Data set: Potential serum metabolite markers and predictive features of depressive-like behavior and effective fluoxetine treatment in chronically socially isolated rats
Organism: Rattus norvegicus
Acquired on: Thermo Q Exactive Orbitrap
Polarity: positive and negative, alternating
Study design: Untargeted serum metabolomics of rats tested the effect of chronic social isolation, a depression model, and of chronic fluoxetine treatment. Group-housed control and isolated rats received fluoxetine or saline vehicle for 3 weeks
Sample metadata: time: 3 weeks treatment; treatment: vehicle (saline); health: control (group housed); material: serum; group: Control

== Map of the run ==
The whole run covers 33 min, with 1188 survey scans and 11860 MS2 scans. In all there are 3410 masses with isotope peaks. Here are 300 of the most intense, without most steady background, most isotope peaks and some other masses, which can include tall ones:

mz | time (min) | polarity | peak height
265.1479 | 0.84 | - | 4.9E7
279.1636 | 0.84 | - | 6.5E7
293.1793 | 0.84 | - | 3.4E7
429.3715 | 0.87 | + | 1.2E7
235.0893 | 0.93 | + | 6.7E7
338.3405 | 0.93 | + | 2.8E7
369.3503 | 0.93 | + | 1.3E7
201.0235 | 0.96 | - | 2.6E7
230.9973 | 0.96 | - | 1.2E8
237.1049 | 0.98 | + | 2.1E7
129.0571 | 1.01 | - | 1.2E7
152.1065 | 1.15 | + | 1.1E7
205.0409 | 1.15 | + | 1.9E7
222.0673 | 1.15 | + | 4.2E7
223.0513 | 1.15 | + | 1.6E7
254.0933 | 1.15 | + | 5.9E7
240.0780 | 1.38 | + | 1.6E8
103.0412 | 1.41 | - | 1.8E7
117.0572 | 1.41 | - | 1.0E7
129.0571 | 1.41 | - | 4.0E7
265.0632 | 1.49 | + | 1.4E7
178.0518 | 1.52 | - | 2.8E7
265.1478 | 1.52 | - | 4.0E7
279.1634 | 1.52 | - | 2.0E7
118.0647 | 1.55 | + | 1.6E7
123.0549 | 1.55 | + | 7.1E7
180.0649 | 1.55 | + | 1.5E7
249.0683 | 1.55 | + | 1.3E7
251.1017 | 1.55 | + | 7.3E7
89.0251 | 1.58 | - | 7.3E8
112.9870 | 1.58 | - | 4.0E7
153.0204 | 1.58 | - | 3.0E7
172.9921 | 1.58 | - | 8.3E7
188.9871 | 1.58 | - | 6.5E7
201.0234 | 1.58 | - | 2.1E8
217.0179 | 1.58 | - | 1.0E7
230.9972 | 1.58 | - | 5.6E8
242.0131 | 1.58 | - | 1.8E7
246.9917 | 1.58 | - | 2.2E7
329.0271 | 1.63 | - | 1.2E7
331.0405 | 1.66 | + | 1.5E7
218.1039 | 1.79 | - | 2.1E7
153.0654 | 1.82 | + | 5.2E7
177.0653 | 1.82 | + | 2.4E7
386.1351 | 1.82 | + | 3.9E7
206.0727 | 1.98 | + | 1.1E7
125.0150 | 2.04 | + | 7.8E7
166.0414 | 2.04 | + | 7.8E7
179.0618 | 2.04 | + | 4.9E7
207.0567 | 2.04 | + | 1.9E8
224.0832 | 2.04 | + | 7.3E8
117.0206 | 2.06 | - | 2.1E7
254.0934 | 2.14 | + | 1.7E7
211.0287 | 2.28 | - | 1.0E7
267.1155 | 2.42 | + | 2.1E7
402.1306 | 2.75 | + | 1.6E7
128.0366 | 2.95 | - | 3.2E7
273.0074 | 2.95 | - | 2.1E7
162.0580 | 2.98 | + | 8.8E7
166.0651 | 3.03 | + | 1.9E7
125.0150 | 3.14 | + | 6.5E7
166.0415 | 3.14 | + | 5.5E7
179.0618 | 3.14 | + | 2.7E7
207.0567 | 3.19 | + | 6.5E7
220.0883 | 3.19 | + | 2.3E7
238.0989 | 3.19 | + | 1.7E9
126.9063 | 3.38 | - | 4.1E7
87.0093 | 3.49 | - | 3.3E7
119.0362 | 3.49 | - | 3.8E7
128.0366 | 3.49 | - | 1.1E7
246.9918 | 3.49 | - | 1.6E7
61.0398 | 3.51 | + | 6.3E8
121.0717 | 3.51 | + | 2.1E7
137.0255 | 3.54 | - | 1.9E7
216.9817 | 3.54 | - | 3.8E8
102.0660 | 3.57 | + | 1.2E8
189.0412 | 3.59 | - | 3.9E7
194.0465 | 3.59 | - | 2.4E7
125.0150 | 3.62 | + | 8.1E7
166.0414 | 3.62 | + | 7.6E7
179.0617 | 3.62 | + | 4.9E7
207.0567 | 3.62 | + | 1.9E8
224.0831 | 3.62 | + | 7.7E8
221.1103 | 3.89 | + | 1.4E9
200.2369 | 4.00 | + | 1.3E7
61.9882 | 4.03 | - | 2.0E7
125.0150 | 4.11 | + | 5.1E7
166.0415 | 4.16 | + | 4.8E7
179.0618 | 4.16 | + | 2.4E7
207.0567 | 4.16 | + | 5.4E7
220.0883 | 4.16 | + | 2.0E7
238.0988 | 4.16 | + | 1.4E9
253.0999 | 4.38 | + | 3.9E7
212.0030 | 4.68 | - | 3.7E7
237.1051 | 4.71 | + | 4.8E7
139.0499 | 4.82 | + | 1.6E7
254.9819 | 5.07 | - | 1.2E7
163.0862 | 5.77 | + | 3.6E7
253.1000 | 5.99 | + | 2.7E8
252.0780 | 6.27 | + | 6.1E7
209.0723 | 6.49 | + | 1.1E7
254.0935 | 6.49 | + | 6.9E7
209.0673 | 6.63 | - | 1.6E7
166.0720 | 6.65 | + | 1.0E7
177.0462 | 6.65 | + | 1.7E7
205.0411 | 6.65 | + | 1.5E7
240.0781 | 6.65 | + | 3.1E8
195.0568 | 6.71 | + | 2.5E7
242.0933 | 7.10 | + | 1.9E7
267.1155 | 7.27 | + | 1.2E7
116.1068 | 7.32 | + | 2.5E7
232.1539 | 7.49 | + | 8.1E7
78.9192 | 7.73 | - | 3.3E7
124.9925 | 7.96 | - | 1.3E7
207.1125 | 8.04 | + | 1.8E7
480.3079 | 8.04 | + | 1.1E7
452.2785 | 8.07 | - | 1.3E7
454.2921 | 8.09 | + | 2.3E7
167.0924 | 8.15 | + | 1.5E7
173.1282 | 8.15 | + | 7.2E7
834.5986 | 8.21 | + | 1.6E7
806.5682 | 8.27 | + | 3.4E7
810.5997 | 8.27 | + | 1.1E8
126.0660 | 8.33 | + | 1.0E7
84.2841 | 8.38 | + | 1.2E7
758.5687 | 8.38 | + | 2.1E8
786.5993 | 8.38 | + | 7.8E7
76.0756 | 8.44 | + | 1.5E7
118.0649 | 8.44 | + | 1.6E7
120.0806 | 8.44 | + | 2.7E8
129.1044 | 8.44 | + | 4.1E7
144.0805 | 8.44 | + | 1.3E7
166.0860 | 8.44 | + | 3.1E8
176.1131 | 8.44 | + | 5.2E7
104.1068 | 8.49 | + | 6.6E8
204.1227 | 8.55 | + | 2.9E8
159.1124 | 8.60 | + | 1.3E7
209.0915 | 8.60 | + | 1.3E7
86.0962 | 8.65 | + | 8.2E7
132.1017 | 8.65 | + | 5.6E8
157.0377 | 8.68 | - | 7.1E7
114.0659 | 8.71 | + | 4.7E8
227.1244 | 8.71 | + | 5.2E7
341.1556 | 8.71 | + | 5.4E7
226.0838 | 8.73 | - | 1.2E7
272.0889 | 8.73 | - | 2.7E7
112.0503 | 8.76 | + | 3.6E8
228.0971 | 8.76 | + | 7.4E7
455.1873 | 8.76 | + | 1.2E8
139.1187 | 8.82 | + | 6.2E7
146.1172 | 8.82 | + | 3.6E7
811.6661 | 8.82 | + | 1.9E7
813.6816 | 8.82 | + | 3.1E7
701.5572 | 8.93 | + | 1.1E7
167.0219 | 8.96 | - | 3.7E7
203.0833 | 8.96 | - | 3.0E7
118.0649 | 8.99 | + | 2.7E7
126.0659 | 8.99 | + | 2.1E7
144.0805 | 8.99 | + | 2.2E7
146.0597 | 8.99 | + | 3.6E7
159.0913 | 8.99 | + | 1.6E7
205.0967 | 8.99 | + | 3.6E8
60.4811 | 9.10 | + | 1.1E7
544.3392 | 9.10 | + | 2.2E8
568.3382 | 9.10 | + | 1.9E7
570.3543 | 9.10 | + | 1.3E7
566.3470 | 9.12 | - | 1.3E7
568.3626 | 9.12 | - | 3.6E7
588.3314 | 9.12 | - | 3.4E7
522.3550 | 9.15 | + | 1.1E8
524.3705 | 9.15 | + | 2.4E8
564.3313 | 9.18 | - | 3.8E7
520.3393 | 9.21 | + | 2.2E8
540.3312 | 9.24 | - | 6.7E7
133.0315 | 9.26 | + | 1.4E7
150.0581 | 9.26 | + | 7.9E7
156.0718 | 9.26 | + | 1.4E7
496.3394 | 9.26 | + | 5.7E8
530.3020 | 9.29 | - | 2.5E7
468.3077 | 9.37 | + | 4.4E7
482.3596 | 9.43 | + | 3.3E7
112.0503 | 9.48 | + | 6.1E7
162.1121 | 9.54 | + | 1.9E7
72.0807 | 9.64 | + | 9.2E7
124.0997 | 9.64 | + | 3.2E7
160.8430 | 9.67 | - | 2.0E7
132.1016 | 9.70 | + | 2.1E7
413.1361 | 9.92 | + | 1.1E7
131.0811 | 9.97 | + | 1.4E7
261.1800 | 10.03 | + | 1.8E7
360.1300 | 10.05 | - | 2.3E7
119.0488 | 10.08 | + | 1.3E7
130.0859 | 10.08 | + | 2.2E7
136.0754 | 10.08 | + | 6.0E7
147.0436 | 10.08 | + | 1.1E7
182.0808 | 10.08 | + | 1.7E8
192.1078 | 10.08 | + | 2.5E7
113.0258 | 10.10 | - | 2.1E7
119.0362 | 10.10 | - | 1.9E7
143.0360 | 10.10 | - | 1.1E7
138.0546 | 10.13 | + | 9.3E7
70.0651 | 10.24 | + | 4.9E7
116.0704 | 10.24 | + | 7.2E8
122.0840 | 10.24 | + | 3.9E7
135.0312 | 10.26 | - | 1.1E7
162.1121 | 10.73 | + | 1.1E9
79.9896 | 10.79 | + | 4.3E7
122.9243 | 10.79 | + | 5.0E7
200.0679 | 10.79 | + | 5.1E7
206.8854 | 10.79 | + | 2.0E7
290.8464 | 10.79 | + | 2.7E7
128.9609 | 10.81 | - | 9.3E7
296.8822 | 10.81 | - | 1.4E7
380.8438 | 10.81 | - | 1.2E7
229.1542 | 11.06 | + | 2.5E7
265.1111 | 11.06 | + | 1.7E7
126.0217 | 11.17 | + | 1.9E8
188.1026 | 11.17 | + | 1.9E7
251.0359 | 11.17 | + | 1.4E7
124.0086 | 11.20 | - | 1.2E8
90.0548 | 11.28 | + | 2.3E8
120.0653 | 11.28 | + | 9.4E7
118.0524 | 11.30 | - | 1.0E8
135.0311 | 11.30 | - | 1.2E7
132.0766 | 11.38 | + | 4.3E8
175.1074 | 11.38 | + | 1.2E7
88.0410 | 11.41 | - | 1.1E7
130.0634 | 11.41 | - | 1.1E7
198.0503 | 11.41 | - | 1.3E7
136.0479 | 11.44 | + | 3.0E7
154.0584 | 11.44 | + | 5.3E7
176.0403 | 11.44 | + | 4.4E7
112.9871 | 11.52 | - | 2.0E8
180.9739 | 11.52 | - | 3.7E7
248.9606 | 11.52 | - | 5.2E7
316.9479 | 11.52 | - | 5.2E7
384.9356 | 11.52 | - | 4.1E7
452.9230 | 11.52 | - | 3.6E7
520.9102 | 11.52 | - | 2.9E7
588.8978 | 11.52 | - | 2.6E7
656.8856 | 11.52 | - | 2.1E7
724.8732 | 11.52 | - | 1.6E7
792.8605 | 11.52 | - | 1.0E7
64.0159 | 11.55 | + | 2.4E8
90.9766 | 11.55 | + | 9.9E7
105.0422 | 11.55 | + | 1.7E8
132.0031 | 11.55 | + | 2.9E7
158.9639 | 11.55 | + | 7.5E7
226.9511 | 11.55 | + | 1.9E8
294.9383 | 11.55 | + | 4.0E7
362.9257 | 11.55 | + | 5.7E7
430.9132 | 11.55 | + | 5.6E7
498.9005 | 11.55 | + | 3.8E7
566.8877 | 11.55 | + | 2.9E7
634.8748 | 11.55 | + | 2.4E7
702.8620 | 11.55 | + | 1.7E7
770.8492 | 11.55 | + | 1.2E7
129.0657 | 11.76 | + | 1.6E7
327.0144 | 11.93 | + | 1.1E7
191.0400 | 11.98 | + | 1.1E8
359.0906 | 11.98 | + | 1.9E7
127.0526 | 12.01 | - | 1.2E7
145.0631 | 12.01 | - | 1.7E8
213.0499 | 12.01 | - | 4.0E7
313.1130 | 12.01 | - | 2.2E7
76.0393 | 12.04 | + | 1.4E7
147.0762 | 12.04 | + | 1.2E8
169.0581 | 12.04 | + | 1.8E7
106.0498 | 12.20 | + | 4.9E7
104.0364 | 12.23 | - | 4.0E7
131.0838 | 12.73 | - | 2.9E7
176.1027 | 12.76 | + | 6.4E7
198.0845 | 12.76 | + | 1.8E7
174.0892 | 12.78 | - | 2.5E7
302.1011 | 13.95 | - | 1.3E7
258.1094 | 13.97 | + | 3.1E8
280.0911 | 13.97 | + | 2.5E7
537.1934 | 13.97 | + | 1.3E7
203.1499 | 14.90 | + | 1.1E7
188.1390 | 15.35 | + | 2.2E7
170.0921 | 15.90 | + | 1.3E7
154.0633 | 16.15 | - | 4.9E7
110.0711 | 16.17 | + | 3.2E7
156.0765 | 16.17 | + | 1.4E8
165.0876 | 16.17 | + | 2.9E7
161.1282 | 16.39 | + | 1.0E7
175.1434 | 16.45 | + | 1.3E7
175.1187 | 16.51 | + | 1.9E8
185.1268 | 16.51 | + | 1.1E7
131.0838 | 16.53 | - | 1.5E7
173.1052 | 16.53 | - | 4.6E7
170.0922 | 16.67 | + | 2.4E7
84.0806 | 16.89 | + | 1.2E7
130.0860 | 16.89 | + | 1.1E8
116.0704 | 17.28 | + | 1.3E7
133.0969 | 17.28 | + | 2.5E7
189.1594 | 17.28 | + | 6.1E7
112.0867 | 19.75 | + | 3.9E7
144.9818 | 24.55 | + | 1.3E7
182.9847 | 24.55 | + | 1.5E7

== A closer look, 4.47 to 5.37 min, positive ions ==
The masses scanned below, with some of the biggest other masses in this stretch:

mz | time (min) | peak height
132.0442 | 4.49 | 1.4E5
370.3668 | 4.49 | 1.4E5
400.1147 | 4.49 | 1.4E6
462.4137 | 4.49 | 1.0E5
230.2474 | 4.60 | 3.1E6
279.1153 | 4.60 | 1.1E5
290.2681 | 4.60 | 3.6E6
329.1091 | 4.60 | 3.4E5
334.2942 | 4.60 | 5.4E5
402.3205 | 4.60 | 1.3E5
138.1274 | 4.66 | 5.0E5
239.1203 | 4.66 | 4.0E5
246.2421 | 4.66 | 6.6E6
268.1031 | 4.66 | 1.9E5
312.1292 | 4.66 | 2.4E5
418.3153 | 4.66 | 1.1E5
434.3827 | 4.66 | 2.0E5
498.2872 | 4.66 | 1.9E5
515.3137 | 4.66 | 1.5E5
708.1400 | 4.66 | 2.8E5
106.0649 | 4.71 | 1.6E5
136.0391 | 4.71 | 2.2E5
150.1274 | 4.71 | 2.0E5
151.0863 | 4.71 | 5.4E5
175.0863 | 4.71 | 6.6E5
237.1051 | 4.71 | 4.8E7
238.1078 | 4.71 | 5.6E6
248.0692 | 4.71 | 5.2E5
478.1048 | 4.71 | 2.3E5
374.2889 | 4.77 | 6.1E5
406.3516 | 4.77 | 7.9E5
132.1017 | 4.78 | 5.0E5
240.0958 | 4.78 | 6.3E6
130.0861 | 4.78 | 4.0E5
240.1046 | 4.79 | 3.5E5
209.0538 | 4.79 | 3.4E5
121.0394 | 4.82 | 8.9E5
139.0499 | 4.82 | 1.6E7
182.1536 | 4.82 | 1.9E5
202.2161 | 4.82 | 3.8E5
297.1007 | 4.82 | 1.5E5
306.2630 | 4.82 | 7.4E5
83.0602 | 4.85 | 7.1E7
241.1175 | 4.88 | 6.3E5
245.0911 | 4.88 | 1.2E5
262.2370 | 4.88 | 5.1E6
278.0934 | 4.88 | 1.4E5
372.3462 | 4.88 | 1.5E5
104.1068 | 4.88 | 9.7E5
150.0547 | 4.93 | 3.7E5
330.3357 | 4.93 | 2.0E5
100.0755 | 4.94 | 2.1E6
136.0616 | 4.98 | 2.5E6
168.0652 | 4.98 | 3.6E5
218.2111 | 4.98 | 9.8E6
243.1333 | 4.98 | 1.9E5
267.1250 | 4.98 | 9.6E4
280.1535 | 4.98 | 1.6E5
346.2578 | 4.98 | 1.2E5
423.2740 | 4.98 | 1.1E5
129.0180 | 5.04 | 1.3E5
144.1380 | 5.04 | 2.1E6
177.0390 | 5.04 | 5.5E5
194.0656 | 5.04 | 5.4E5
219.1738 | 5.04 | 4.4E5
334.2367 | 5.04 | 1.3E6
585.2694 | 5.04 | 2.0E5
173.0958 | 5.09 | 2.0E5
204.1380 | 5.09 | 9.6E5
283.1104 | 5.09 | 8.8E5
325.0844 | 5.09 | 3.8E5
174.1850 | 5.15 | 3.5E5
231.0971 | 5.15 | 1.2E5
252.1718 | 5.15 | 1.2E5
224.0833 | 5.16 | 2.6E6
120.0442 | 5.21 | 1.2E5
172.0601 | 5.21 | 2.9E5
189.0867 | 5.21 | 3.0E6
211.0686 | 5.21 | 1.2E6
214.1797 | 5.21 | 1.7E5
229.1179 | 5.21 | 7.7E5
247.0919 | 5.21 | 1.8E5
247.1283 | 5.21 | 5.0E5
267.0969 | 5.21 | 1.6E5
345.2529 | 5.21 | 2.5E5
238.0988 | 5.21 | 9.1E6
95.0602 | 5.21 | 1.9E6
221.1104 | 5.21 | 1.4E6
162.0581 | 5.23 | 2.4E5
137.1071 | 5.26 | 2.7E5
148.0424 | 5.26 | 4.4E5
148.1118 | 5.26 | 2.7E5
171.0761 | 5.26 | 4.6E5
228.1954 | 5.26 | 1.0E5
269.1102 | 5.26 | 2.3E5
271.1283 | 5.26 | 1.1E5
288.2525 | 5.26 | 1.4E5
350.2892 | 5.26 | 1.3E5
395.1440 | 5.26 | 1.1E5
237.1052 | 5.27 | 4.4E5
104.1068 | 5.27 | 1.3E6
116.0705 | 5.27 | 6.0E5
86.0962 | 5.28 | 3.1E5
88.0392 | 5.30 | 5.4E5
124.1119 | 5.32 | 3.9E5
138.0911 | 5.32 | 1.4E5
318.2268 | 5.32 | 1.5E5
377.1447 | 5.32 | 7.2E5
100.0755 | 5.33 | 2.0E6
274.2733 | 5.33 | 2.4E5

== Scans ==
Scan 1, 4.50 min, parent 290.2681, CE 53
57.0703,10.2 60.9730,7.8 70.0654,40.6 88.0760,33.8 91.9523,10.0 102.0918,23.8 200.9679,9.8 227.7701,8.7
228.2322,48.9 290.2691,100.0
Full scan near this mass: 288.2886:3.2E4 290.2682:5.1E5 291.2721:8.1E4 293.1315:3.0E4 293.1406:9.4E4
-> Ion formula C16H36NO3+; adduct and structure open. Likely class: Organonitrogen compounds.
Annotated peaks: 290.2691 precursor; 228.2322 C14H30NO+ (C2H6O2 lost); 102.0918 C5H12NO+; 88.0760 C4H10NO+; 70.0654 C4H8N+; 57.0703 C4H9+

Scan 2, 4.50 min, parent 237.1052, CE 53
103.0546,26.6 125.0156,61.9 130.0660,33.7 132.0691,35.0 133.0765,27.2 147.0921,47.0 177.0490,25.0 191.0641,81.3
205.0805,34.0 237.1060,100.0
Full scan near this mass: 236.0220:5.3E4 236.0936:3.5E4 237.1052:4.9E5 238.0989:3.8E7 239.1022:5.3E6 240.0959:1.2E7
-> Best ion formula, uncertain: C12H17N2OS+.
Annotated peaks: 237.1060 precursor; 205.0805 C11H13N2S+ (CH4O lost); 191.0641 C10H11N2S+ (C2H6O lost); 177.0490 C9H9N2S+ (C3H8O lost); 147.0921 C9H11N2+ (C3H6OS lost); 133.0765 C8H9N2+; 132.0691 C8H8N2+•; 130.0660 C9H8N+; 103.0546 C8H7+

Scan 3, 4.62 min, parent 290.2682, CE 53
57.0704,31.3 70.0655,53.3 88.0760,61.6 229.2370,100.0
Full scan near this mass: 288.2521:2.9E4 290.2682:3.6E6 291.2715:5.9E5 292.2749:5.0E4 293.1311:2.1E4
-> Best ion formula, uncertain: C16H36NO3+. This scan alone may not settle the call.
Annotated peaks: 88.0760 C4H10NO+; 70.0655 C4H8N+; 57.0704 C4H9+

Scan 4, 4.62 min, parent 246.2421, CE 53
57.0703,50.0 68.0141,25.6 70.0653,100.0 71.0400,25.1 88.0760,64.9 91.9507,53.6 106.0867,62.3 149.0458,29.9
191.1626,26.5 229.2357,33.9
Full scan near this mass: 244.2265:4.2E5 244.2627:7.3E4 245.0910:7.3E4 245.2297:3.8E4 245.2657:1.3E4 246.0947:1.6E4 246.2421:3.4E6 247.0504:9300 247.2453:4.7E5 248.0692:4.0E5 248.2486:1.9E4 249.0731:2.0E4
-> Ion formula C14H32NO2+; adduct and structure open.
Annotated peaks: 106.0867 C4H12NO2+; 88.0760 C4H10NO+; 70.0653 C4H8N+; 57.0703 C4H9+

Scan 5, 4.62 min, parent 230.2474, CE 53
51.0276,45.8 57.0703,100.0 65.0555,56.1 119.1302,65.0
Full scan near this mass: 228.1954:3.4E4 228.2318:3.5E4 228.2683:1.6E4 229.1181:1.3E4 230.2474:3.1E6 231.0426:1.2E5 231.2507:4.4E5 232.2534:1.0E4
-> Ion formula C14H32NO+; adduct and structure open. Some main peaks are unassigned, so the spectrum may be mixed.

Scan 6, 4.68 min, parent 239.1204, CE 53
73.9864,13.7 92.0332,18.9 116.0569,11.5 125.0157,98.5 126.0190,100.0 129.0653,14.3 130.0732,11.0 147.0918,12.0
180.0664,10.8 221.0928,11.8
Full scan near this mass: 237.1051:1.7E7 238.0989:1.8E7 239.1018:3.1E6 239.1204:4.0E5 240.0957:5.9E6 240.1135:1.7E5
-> Unknown. The spectrum may be mixed.

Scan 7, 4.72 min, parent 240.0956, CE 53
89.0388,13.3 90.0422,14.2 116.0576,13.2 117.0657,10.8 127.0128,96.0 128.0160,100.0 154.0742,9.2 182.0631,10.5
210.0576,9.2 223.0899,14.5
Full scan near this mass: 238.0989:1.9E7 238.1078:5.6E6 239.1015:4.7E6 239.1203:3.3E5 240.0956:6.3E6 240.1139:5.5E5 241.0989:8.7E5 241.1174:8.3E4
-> Ion formula C13H17ClNO+; adduct and structure open. The selected precursor is its M+2 isotope peak.

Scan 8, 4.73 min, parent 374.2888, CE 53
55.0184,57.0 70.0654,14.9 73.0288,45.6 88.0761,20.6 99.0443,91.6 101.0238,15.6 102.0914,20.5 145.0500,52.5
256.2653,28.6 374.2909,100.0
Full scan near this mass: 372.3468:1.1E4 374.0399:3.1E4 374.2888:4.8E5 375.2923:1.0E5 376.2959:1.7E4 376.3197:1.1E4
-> Unknown.

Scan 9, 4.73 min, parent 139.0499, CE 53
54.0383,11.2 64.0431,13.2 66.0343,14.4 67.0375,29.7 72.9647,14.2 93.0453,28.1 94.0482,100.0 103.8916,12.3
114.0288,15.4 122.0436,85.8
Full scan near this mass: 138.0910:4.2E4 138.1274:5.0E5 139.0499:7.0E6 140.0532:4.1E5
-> C6H7N2O2+; most likely C6H6N2O2 as [M+H]+. No structure assigned. Some main peaks are unassigned, so the spectrum may be mixed.

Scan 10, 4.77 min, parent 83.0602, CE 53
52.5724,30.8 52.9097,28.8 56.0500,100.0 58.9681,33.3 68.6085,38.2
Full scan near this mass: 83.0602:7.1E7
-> C4H7N2+; most likely C4H6N2 as [M+H]+. No structure assigned. Some main peaks are unassigned, so the spectrum may be mixed.

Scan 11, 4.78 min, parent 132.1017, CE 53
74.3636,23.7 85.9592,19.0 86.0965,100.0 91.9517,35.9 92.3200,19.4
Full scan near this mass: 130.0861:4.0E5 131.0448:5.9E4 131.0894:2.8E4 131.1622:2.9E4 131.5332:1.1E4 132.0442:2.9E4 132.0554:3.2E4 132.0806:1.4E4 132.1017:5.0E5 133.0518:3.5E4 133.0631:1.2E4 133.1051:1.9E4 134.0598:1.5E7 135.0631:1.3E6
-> Ion formula C6H14NO2+; adduct and structure open. Likely class: Carboxylic acids and derivatives. Possibly formed in the source.
Annotated peaks: 86.0965 C5H12N+ (CH2O2 lost)

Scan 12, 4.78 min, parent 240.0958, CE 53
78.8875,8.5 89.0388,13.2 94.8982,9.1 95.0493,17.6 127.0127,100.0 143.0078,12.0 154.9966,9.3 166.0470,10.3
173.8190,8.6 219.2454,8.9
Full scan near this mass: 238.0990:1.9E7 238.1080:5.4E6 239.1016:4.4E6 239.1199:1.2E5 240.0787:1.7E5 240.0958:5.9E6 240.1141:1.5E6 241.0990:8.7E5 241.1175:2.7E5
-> Ion formula C13H17ClNO+; adduct and structure open. The selected precursor is its M+2 isotope peak.

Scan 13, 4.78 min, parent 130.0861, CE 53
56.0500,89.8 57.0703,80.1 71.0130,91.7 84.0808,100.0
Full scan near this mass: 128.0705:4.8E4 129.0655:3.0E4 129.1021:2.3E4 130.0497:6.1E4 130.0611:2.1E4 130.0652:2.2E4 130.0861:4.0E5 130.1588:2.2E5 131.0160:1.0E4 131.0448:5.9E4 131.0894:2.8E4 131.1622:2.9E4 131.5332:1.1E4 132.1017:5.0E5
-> C6H12NO2+; most likely C6H11NO2 as [M+H]+. No structure assigned.
Candidates, with the chance of each: Pipecolic acid, O=C(O)C1CCCCN1 as [M+H]+ 0.47; 2-amino-6-hydroxyhexanoic acid, NC(CCCCO)C(=O)O as [M+H-H2O]+ 0.07; something else 0.46
Annotated peaks: 84.0808 C5H10N+ (CH2O2 lost); 71.0130 C3H3O2+ (C3H9N lost); 57.0703 C4H9+ (C2H3NO2 lost); 56.0500 C3H6N+ (C3H6O2 lost)

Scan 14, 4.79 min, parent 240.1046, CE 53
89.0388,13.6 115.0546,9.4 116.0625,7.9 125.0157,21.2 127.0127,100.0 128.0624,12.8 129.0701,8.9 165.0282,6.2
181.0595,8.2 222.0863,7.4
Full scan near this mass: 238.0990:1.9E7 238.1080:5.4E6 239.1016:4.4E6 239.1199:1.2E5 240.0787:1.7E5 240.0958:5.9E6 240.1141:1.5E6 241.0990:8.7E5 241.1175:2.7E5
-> No confident match or formula. The spectrum may be mixed.

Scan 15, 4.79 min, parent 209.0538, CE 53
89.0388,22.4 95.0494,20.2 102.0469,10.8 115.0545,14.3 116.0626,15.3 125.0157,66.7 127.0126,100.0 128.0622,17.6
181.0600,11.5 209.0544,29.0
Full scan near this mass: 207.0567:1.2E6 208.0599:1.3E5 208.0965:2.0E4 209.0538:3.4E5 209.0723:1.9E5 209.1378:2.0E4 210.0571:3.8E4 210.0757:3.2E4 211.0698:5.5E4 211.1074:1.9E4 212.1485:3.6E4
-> Ion formula C12H12ClO+; adduct and structure open. The selected precursor is its M+2 isotope peak.

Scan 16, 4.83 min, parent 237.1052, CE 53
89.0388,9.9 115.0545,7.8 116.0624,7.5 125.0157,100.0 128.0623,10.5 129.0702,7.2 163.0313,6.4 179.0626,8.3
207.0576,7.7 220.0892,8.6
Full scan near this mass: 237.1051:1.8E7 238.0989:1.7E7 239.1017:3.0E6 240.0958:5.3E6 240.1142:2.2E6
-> Ion formula C12H17N2OS+; adduct and structure open. This scan alone may not settle the call.

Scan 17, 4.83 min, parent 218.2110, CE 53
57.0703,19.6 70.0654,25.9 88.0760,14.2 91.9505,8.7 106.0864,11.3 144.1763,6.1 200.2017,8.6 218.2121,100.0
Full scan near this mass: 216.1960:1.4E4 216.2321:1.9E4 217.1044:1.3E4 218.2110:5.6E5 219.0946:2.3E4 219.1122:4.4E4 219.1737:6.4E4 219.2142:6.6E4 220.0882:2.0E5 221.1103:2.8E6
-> Tentatively 2-[2-hydroxyethyl(octyl)amino]ethanol, CCCCCCCCN(CCO)CCO (C12H27NO2, [M+H]+). Likely class: Organonitrogen compounds.
Candidates, with the chance of each: 2-[2-hydroxyethyl(octyl)amino]ethanol, CCCCCCCCN(CCO)CCO as [M+H]+ 0.56; Dodecanoic acid, CCCCCCCCCCCC(=O)O as [M+NH4]+ 0.07; something else 0.37
Annotated peaks: 218.2121 precursor; 200.2017 C12H26NO+ (H2O lost); 106.0864 C4H12NO2+; 88.0760 C4H10NO+; 70.0654 C4H8N+; 57.0703 C4H9+

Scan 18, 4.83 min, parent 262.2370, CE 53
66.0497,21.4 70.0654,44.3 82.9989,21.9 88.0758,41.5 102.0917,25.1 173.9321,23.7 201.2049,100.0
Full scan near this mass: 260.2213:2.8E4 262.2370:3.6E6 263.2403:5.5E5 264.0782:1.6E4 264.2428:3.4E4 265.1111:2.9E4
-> Best ion formula, uncertain: C14H32NO3+. Some main peaks are unassigned, so the spectrum may be mixed.

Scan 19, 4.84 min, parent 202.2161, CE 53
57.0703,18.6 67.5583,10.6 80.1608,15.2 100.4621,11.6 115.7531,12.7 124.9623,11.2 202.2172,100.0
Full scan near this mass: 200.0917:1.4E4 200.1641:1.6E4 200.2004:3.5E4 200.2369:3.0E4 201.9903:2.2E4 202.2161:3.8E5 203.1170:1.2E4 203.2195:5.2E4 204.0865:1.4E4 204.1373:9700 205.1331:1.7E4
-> Ion formula C12H28NO+; adduct and structure open. This scan alone may not settle the call.

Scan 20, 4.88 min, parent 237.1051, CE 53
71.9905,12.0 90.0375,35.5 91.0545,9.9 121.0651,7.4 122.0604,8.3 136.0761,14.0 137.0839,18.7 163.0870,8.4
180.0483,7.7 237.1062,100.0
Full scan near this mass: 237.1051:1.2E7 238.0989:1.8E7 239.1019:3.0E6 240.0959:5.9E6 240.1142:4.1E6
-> Tentatively 4-(5,6-dihydro-4H-1,3-thiazin-2-ylamino)-3,5-dimethylphenol, Cc1cc(O)cc(C)c1NC1=NCCCS1 or a related isomer (C12H16N2OS, [M+H]+).
Candidates for C12H16N2OS [M+H]+, with the chance of each: 4-(5,6-dihydro-4H-1,3-thiazin-2-ylamino)-3,5-dimethylphenol, Cc1cc(O)cc(C)c1NC1=NCCCS1 0.41; 3-(5,6-dihydro-4H-1,3-thiazin-2-ylamino)-2,4-dimethylphenol, Cc1ccc(O)c(C)c1NC1=NCCCS1 0.14; something else 0.45
Annotated peaks: 237.1062 precursor; 180.0483 C9H10NOS+ (C3H7N lost); 163.0870 C9H11N2O+ (C3H6S lost); 137.0839 C8H11NO+•; 136.0761 C8H10NO+; 122.0604 C7H8NO+; 121.0651 C8H9O+; 91.0545 C7H7+; 90.0375 C3H8NS+; 71.9905 C2H2NS+

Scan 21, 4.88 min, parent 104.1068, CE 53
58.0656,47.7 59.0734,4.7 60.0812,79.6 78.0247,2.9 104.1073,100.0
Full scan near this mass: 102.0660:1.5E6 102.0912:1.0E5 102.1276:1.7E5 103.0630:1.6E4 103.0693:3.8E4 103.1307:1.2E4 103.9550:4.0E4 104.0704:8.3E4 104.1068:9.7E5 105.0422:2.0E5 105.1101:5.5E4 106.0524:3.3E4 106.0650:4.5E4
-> Tentatively Choline, C[N+](C)(C)CCO or a related isomer (C5H14NO, [M]+). Likely class: Organonitrogen compounds.
Candidates for C5H14NO [M]+, with the chance of each: Choline, C[N+](C)(C)CCO 0.47; something else 0.53
Annotated peaks: 104.1073 precursor; 60.0812 C3H10N+ (C2H4O lost); 58.0656 C3H8N+ (C2H6O lost)

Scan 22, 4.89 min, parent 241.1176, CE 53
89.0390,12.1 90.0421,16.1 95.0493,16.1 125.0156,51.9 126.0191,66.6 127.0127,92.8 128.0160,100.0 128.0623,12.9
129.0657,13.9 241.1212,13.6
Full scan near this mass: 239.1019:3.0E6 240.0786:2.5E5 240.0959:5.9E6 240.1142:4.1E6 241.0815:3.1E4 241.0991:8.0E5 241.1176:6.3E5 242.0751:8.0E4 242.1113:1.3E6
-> No confident match or formula. The spectrum may be mixed.

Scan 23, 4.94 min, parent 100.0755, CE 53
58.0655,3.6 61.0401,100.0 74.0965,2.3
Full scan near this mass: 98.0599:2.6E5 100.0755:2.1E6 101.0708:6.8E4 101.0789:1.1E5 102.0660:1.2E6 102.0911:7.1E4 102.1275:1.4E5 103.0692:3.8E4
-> Best ion formula, uncertain: C5H10NO+. Some main peaks are unassigned, so the spectrum may be mixed.

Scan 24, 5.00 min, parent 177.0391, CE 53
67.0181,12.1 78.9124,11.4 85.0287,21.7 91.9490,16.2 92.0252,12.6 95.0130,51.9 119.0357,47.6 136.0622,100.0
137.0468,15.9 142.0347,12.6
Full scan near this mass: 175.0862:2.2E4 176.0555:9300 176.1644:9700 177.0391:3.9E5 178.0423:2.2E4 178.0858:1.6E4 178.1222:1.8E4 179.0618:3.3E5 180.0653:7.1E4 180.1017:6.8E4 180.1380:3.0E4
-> C6H9O6+; most likely C6H8O6 as [M+H]+. No structure assigned. Some main peaks are unassigned, so the spectrum may be mixed.

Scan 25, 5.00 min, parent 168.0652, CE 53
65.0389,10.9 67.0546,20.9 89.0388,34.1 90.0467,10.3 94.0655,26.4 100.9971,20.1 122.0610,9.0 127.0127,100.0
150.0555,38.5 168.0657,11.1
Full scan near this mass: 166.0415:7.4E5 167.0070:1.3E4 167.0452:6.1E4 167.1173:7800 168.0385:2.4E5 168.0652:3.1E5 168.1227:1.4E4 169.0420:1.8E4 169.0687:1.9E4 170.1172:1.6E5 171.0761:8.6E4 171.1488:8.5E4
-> [M+H]+ of C8H9NO3, probably Pyridoxal, Cc1ncc(CO)c(C=O)c1O.
Candidates for C8H9NO3 [M+H]+, with the chance of each: Pyridoxal, Cc1ncc(CO)c(C=O)c1O 0.74; something else 0.26
Annotated peaks: 168.0657 precursor; 150.0555 C8H8NO2+ (H2O lost); 122.0610 C7H8NO+ (CH2O2 lost); 94.0655 C6H8N+ (C2H2O3 lost); 90.0467 C7H6+•; 89.0388 C7H5+ (CH5NO3 lost); 67.0546 C5H7+; 65.0389 C5H5+

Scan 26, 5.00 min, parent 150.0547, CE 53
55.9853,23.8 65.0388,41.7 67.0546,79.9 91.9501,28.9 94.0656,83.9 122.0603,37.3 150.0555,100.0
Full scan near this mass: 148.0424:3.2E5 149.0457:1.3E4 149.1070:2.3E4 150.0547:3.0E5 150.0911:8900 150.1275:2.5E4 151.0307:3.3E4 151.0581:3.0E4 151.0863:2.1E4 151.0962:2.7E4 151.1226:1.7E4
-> Appears at about the same time as scan 25, and together they fit one molecule, C8H9NO3, as [M+H]+ there and [M+H-H2O]+ here. [M+H-H2O]+ of C8H9NO3, probably Pyridoxal, Cc1ncc(CO)c(C=O)c1O.
Candidates for C8H9NO3 [M+H-H2O]+, with the chance of each: Pyridoxal, Cc1ncc(CO)c(C=O)c1O 0.73; something else 0.27
Annotated peaks: 150.0555 precursor; 122.0603 C7H8NO+ (CO lost); 94.0656 C6H8N+ (C2O2 lost); 67.0546 C5H7+ (C3HNO2 lost); 65.0388 C5H5+ (C3H3NO2 lost)

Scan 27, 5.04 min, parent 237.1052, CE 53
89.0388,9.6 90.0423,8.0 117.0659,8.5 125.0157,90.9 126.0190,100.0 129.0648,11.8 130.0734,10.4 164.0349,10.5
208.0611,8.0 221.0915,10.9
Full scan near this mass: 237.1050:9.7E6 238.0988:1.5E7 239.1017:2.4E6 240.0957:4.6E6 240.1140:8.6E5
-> Ion formula C12H17N2OS+; adduct and structure open. This scan alone may not settle the call. Some main peaks are unassigned, so the spectrum may be mixed.

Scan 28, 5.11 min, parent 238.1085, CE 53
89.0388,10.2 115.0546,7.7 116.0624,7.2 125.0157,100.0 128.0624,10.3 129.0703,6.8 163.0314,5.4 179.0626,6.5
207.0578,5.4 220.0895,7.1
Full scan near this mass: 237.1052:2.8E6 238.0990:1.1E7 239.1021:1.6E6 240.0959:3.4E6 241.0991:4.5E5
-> Ion formula C12H17N2OS+; adduct and structure open. The selected precursor is its M+1 isotope peak. The spectrum may be mixed.

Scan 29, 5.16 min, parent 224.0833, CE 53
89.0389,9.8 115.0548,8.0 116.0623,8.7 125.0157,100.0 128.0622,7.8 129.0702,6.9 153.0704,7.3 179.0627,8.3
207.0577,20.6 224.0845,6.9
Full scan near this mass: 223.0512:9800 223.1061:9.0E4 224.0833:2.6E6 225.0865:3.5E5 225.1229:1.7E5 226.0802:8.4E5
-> C12H14ClNO, [M+H]+: Norketamine or an isomer (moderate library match). NC1(c2ccccc2Cl)CCCCC1=O.
Annotated peaks: 224.0845 precursor; 207.0577 C12H12ClO+ (NH3 lost); 179.0627 C11H12Cl+ (CH3NO lost); 129.0702 C10H9+ (C2H6ClNO lost); 125.0157 C7H6Cl+ (C5H9NO lost); 115.0548 C9H7+

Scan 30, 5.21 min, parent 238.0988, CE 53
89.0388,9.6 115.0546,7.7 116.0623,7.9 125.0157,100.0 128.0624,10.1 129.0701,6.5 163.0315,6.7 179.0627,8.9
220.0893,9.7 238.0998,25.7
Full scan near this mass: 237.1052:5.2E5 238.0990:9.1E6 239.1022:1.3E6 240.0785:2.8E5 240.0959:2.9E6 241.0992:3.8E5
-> Putatively Ketamine (C13H16ClNO, [M+H]+): CNC1(c2ccccc2Cl)CCCCC1=O. Compound class: Benzenoids > Benzene and substituted derivatives.
Annotated peaks: 238.0998 precursor; 163.0315 C10H8Cl+ (C3H9NO lost); 129.0701 C10H9+; 128.0624 C10H8+•; 125.0157 C7H6Cl+ chlorobenzyl; 115.0546 C9H7+; 89.0388 C7H5+

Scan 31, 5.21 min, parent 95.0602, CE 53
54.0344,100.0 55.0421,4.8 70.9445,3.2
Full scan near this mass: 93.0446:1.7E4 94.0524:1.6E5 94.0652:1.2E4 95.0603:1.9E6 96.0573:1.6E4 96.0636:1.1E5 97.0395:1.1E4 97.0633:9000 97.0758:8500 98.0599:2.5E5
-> Ion formula C5H7N2+; adduct and structure open.
Annotated peaks: 54.0344 C3H4N+ (C2H3N lost)

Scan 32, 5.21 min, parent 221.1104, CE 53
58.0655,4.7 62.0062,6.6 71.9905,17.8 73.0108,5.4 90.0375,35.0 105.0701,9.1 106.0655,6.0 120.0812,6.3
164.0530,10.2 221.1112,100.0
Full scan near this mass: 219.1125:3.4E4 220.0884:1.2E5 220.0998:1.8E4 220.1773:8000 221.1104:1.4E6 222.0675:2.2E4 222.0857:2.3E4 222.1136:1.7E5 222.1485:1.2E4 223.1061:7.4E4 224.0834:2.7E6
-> [M+H]+ of Xylazine (C12H16N2S); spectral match. Cc1cccc(C)c1NC1=NCCCS1.
Annotated peaks: 221.1112 precursor; 164.0530 C9H10NS+ (C3H7N lost); 120.0812 C8H10N+ (*Nc1c(C)cccc1C); 106.0655 C7H8N+; 105.0701 C8H9+ (*c1c(C)cccc1C); 90.0375 C3H8NS+; 73.0108 C3H5S+; 71.9905 C2H2NS+; 62.0062 CH4NS+; 58.0655 C3H8N+

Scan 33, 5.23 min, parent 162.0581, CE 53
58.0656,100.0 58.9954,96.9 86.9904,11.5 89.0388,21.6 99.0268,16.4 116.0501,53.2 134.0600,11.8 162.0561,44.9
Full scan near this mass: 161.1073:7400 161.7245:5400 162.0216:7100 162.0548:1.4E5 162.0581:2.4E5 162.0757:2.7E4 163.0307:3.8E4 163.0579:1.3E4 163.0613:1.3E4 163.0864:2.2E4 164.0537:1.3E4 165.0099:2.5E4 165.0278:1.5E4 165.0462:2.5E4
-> C6H12NO2S+; most likely C6H11NO2S as [M+H]+. No structure assigned. Likely class: Carboxylic acids and derivatives.
Candidates for C6H11NO2S [M+H]+, with the chance of each: 2-ethyl-1,3-thiazolidine-4-carboxylic acid, CCC1NC(C(=O)O)CS1 0.10; CC1(C)NC(C(=O)O)CS1 0.09; 6-methylthiomorpholine-3-carboxylic acid, CC1CNC(C(=O)O)CS1 0.03; something else 0.78
Annotated peaks: 99.0268 C5H7S+ (CH5NO2 lost); 86.9904 C3H3OS+ (C3H9NO lost); 58.9954 C2H3S+; 58.0656 C3H8N+

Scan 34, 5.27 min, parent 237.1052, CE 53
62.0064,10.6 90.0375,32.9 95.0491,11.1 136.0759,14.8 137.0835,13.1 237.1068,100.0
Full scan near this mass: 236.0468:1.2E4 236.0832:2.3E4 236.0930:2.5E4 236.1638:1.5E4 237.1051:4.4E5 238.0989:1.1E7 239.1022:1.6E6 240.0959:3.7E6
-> Tentatively 4-(5,6-dihydro-4H-1,3-thiazin-2-ylamino)-3,5-dimethylphenol, Cc1cc(O)cc(C)c1NC1=NCCCS1 or a related isomer (C12H16N2OS, [M+H]+).
Candidates for C12H16N2OS [M+H]+, with the chance of each: 4-(5,6-dihydro-4H-1,3-thiazin-2-ylamino)-3,5-dimethylphenol, Cc1cc(O)cc(C)c1NC1=NCCCS1 0.42; 3-(5,6-dihydro-4H-1,3-thiazin-2-ylamino)-2,4-dimethylphenol, Cc1ccc(O)c(C)c1NC1=NCCCS1 0.09; Cc1cccc(CO)c1NC1=NCCCS1 (in silico) 0.03; something else 0.46
Annotated peaks: 237.1068 precursor; 137.0835 C8H11NO+•; 136.0759 C8H10NO+; 95.0491 C6H7O+; 90.0375 C3H8NS+; 62.0064 CH4NS+

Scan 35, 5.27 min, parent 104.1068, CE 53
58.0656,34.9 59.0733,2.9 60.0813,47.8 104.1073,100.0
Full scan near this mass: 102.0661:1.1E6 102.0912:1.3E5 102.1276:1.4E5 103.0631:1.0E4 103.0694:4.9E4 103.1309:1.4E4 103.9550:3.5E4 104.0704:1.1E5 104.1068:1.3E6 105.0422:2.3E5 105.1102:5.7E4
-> C5H14NO, seen as [M]+; assigned to Choline, C[N+](C)(C)CCO. Likely class: Organonitrogen compounds.
Candidates for C5H14NO [M]+, with the chance of each: Choline, C[N+](C)(C)CCO 0.92; something else 0.08
Annotated peaks: 104.1073 precursor; 60.0813 C3H10N+ protonated trimethylamine; 58.0656 C3H8N+ dimethyliminium

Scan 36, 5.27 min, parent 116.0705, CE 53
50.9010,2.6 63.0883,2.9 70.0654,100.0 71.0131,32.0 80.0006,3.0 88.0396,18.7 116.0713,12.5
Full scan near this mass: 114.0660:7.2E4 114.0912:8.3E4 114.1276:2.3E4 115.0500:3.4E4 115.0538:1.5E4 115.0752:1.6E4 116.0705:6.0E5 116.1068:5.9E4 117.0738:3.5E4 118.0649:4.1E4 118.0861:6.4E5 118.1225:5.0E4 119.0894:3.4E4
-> C5H10NO2+; most likely C5H9NO2 as [M+H]+. No structure assigned.
Candidates for C5H9NO2 [M+H]+, with the chance of each: Proline, O=C(O)C1CCCN1 0.41; something else 0.59
Annotated peaks: 116.0713 precursor; 88.0396 C3H6NO2+ (C2H4 lost); 71.0131 C3H3O2+ (C2H7N lost); 70.0654 C4H8N+ (CH2O2 lost)

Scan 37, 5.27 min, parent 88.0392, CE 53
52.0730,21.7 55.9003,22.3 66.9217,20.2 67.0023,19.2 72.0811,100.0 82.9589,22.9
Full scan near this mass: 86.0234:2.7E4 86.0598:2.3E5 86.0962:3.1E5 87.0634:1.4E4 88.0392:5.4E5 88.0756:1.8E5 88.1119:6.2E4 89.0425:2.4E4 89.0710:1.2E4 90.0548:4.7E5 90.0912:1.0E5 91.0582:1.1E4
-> Best ion formula, uncertain: C3H6NO2+. Some main peaks are unassigned, so the spectrum may be mixed.

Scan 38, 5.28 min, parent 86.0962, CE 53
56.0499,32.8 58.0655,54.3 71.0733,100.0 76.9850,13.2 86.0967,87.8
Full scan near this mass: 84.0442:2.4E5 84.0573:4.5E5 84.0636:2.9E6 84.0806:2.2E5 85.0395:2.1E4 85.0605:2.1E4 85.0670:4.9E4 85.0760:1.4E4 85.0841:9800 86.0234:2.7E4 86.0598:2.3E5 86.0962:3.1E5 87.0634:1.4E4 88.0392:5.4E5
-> Ion formula C5H12N+; adduct and structure open. Likely class: Organonitrogen compounds.
Annotated peaks: 86.0967 precursor; 58.0655 C3H8N+ (C2H4 lost); 56.0499 C3H6N+ (C2H6 lost)

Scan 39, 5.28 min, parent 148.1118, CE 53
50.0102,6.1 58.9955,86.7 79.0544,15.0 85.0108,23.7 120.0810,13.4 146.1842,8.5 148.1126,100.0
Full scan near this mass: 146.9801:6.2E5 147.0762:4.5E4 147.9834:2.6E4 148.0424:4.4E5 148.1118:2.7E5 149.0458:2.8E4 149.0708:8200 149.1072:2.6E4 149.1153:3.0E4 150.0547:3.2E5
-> No confident match or formula. The spectrum may be mixed.

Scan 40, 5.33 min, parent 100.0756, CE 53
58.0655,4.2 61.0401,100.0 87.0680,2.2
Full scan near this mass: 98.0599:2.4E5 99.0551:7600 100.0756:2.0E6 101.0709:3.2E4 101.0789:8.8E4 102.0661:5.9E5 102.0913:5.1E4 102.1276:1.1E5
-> Best ion formula, uncertain: C5H10NO+. This scan alone may not settle the call. Some main peaks are unassigned, so the spectrum may be mixed.

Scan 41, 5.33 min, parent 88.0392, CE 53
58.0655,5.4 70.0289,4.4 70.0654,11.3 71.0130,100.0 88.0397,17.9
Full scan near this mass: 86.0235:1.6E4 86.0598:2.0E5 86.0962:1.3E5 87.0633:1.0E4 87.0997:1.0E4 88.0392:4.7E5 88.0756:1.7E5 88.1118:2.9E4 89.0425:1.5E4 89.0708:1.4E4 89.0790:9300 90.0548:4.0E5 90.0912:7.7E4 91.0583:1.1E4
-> Ion formula C3H6NO2+; adduct and structure open.
Annotated peaks: 88.0397 precursor; 71.0130 C3H3O2+ (NH3 lost); 70.0289 C3H4NO+ (H2O lost)

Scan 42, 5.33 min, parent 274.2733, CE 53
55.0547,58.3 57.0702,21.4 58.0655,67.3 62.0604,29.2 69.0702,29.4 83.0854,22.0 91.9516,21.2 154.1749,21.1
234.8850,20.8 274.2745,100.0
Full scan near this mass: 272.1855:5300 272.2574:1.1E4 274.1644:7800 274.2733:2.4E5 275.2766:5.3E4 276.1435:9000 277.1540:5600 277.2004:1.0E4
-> C16H36NO2+; most likely C16H35NO2 as [M+H]+. No structure assigned.
Candidates for C16H35NO2 [M+H]+, with the chance of each: 2-hydroxy-N,N-dimethyltetradecan-1-amine oxide, CCCCCCCCCCCCC(O)C[N+](C)(C)[O-] 0.06; 14-hydroxy-N,N-dimethyltetradecan-1-amine oxide, C[N+](C)([O-])CCCCCCCCCCCCCCO 0.06; something else 0.88
Annotated peaks: 274.2745 precursor; 83.0854 C6H11+; 69.0702 C5H9+; 62.0604 C2H8NO+; 58.0655 C3H8N+; 57.0702 C4H9+; 55.0547 C4H7+

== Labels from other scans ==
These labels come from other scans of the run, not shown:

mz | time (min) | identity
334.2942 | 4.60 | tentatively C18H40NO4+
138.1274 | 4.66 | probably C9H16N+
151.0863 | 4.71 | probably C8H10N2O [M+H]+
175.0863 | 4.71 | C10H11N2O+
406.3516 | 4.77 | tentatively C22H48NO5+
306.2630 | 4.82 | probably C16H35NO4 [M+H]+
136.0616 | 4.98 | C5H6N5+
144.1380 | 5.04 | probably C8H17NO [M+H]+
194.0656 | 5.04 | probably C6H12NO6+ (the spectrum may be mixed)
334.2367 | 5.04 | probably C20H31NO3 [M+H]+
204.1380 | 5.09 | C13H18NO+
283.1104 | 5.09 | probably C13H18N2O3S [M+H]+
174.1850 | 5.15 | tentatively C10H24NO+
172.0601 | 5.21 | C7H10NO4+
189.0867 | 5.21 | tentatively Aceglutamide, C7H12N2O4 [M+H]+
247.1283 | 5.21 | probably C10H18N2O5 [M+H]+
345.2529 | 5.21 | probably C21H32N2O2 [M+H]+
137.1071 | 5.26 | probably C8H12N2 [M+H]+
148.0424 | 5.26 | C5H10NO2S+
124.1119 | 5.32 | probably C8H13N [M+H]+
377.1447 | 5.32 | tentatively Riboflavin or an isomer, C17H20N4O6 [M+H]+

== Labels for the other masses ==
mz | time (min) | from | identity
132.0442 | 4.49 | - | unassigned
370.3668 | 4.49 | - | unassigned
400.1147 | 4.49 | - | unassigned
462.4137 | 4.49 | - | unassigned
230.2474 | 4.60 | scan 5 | probably C14H32NO+ (the spectrum may be mixed)
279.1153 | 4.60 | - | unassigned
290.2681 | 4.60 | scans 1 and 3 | C16H36NO3+
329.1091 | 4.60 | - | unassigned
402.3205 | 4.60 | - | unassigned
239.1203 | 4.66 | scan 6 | unassigned
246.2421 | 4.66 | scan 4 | C14H32NO2+
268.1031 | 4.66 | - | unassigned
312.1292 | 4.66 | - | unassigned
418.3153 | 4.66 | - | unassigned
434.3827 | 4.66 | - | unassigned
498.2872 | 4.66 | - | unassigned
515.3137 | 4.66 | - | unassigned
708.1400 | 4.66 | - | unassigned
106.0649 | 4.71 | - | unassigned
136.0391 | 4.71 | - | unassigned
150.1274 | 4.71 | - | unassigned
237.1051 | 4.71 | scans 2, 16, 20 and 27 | tentatively 4-(5,6-dihydro-4H-1,3-thiazin-2-ylamino)-3,5-dimethylphenol or an isomer, C12H16N2OS [M+H]+
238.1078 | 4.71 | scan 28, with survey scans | probably an isotope peak of 237.1051
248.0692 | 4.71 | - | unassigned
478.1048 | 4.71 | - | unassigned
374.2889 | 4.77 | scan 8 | unassigned
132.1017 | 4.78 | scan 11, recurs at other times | C6H14NO2+ (perhaps background, or a peak's tail)
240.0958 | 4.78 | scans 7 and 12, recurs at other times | perhaps an isotope peak of C13H17ClNO+ (perhaps background, or a peak's tail)
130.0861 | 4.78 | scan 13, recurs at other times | probably C6H11NO2 [M+H]+ (perhaps background, or a peak's tail)
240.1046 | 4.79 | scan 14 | unassigned
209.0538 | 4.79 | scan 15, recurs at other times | perhaps an isotope peak of C12H12ClO+ (perhaps background, or a peak's tail)
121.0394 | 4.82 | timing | probably [M+H-H2O]+ of the molecule that gives 139.0499 (C6H6N2O2)
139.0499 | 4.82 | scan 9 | probably C6H6N2O2 [M+H]+ (the spectrum may be mixed)
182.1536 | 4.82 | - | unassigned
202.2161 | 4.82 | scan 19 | probably C12H28NO+
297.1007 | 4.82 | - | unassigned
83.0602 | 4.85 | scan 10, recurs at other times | probably C4H6N2 [M+H]+ (the spectrum may be mixed) (perhaps background, or a peak's tail)
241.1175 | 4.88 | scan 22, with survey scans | probably an isotope peak of 240.1142
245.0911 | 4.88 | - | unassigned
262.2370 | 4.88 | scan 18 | tentatively C14H32NO3+ (the spectrum may be mixed)
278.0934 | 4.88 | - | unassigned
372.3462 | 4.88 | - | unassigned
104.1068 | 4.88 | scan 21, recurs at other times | tentatively Choline or an isomer, C5H14NO [M]+ (perhaps background, or a peak's tail)
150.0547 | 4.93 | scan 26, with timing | probably [M+H-H2O]+ of the molecule that gives 168.0652 (likely Pyridoxal)
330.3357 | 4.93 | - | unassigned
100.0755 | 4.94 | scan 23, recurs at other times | tentatively C5H10NO+ (the spectrum may be mixed) (perhaps background, or a peak's tail)
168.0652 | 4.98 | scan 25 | likely Pyridoxal, C8H9NO3 [M+H]+
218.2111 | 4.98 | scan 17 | tentatively 2-[2-hydroxyethyl(octyl)amino]ethanol, C12H27NO2 [M+H]+, usually a lab contaminant
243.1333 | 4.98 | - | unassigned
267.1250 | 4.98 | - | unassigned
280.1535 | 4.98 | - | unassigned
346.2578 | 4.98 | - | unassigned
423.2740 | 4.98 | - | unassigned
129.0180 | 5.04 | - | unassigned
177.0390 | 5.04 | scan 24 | probably C6H8O6 [M+H]+ (the spectrum may be mixed)
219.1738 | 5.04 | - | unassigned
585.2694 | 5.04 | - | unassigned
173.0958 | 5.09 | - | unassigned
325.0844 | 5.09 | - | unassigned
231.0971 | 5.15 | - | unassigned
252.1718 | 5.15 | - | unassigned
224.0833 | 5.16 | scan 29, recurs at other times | tentatively Norketamine or an isomer, C12H14ClNO [M+H]+ (perhaps background, or a peak's tail)
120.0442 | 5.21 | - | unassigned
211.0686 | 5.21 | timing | probably [M+Na]+ of the molecule that gives 189.0867 (tentatively Aceglutamide)
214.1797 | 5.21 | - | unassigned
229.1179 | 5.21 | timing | probably [M+H-H2O]+ of the molecule that gives 247.1283 (C10H18N2O5)
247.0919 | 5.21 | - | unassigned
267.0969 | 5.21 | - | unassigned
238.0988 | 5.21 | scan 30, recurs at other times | putatively Ketamine, C13H16ClNO [M+H]+ (perhaps background, or a peak's tail)
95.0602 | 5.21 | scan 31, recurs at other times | C5H7N2+ (perhaps background, or a peak's tail)
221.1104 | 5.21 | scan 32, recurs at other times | putatively Xylazine, C12H16N2S [M+H]+ (perhaps background, or a peak's tail)
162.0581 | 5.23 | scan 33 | probably C6H11NO2S [M+H]+
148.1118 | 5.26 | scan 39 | unassigned
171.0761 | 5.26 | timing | probably [M+H-H2O]+ of the molecule that gives 189.0867 (tentatively Aceglutamide)
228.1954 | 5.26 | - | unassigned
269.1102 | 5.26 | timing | probably [M+Na]+ of the molecule that gives 247.1283 (C10H18N2O5)
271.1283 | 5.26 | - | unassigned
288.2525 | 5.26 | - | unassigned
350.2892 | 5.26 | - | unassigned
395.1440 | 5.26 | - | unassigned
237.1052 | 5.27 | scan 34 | tentatively 4-(5,6-dihydro-4H-1,3-thiazin-2-ylamino)-3,5-dimethylphenol or an isomer, C12H16N2OS [M+H]+
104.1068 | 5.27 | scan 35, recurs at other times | Choline, C5H14NO [M]+ (perhaps background, or a peak's tail)
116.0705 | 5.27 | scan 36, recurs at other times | probably C5H9NO2 [M+H]+ (perhaps background, or a peak's tail)
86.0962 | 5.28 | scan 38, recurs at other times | C5H12N+ (perhaps background, or a peak's tail)
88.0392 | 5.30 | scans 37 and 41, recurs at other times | tentatively C3H6NO2+ (the spectrum may be mixed) (perhaps background, or a peak's tail)
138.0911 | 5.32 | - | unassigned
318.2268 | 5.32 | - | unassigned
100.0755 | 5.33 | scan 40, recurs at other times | tentatively C5H10NO+ (the spectrum may be mixed) (perhaps background, or a peak's tail)
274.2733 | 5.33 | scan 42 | probably C16H35NO2 [M+H]+

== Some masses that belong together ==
- At 4.82 min, 2 masses probably come from one molecule, C6H6N2O2: 139.0499 [M+H]+ and 121.0394 [M+H-H2O]+.
- At 4.98 min, 2 masses probably come from one molecule, likely Pyridoxal (C8H9NO3): 168.0652 [M+H]+ and 150.0547 [M+H-H2O]+.
- At 5.21 min, 3 masses probably come from one molecule, tentatively Aceglutamide (C7H12N2O4): 189.0867 [M+H]+, 211.0686 [M+Na]+ and 171.0761 [M+H-H2O]+.
- At 5.21 min, 3 masses probably come from one molecule, C10H18N2O5: 247.1283 [M+H]+, 269.1102 [M+Na]+ and 229.1179 [M+H-H2O]+.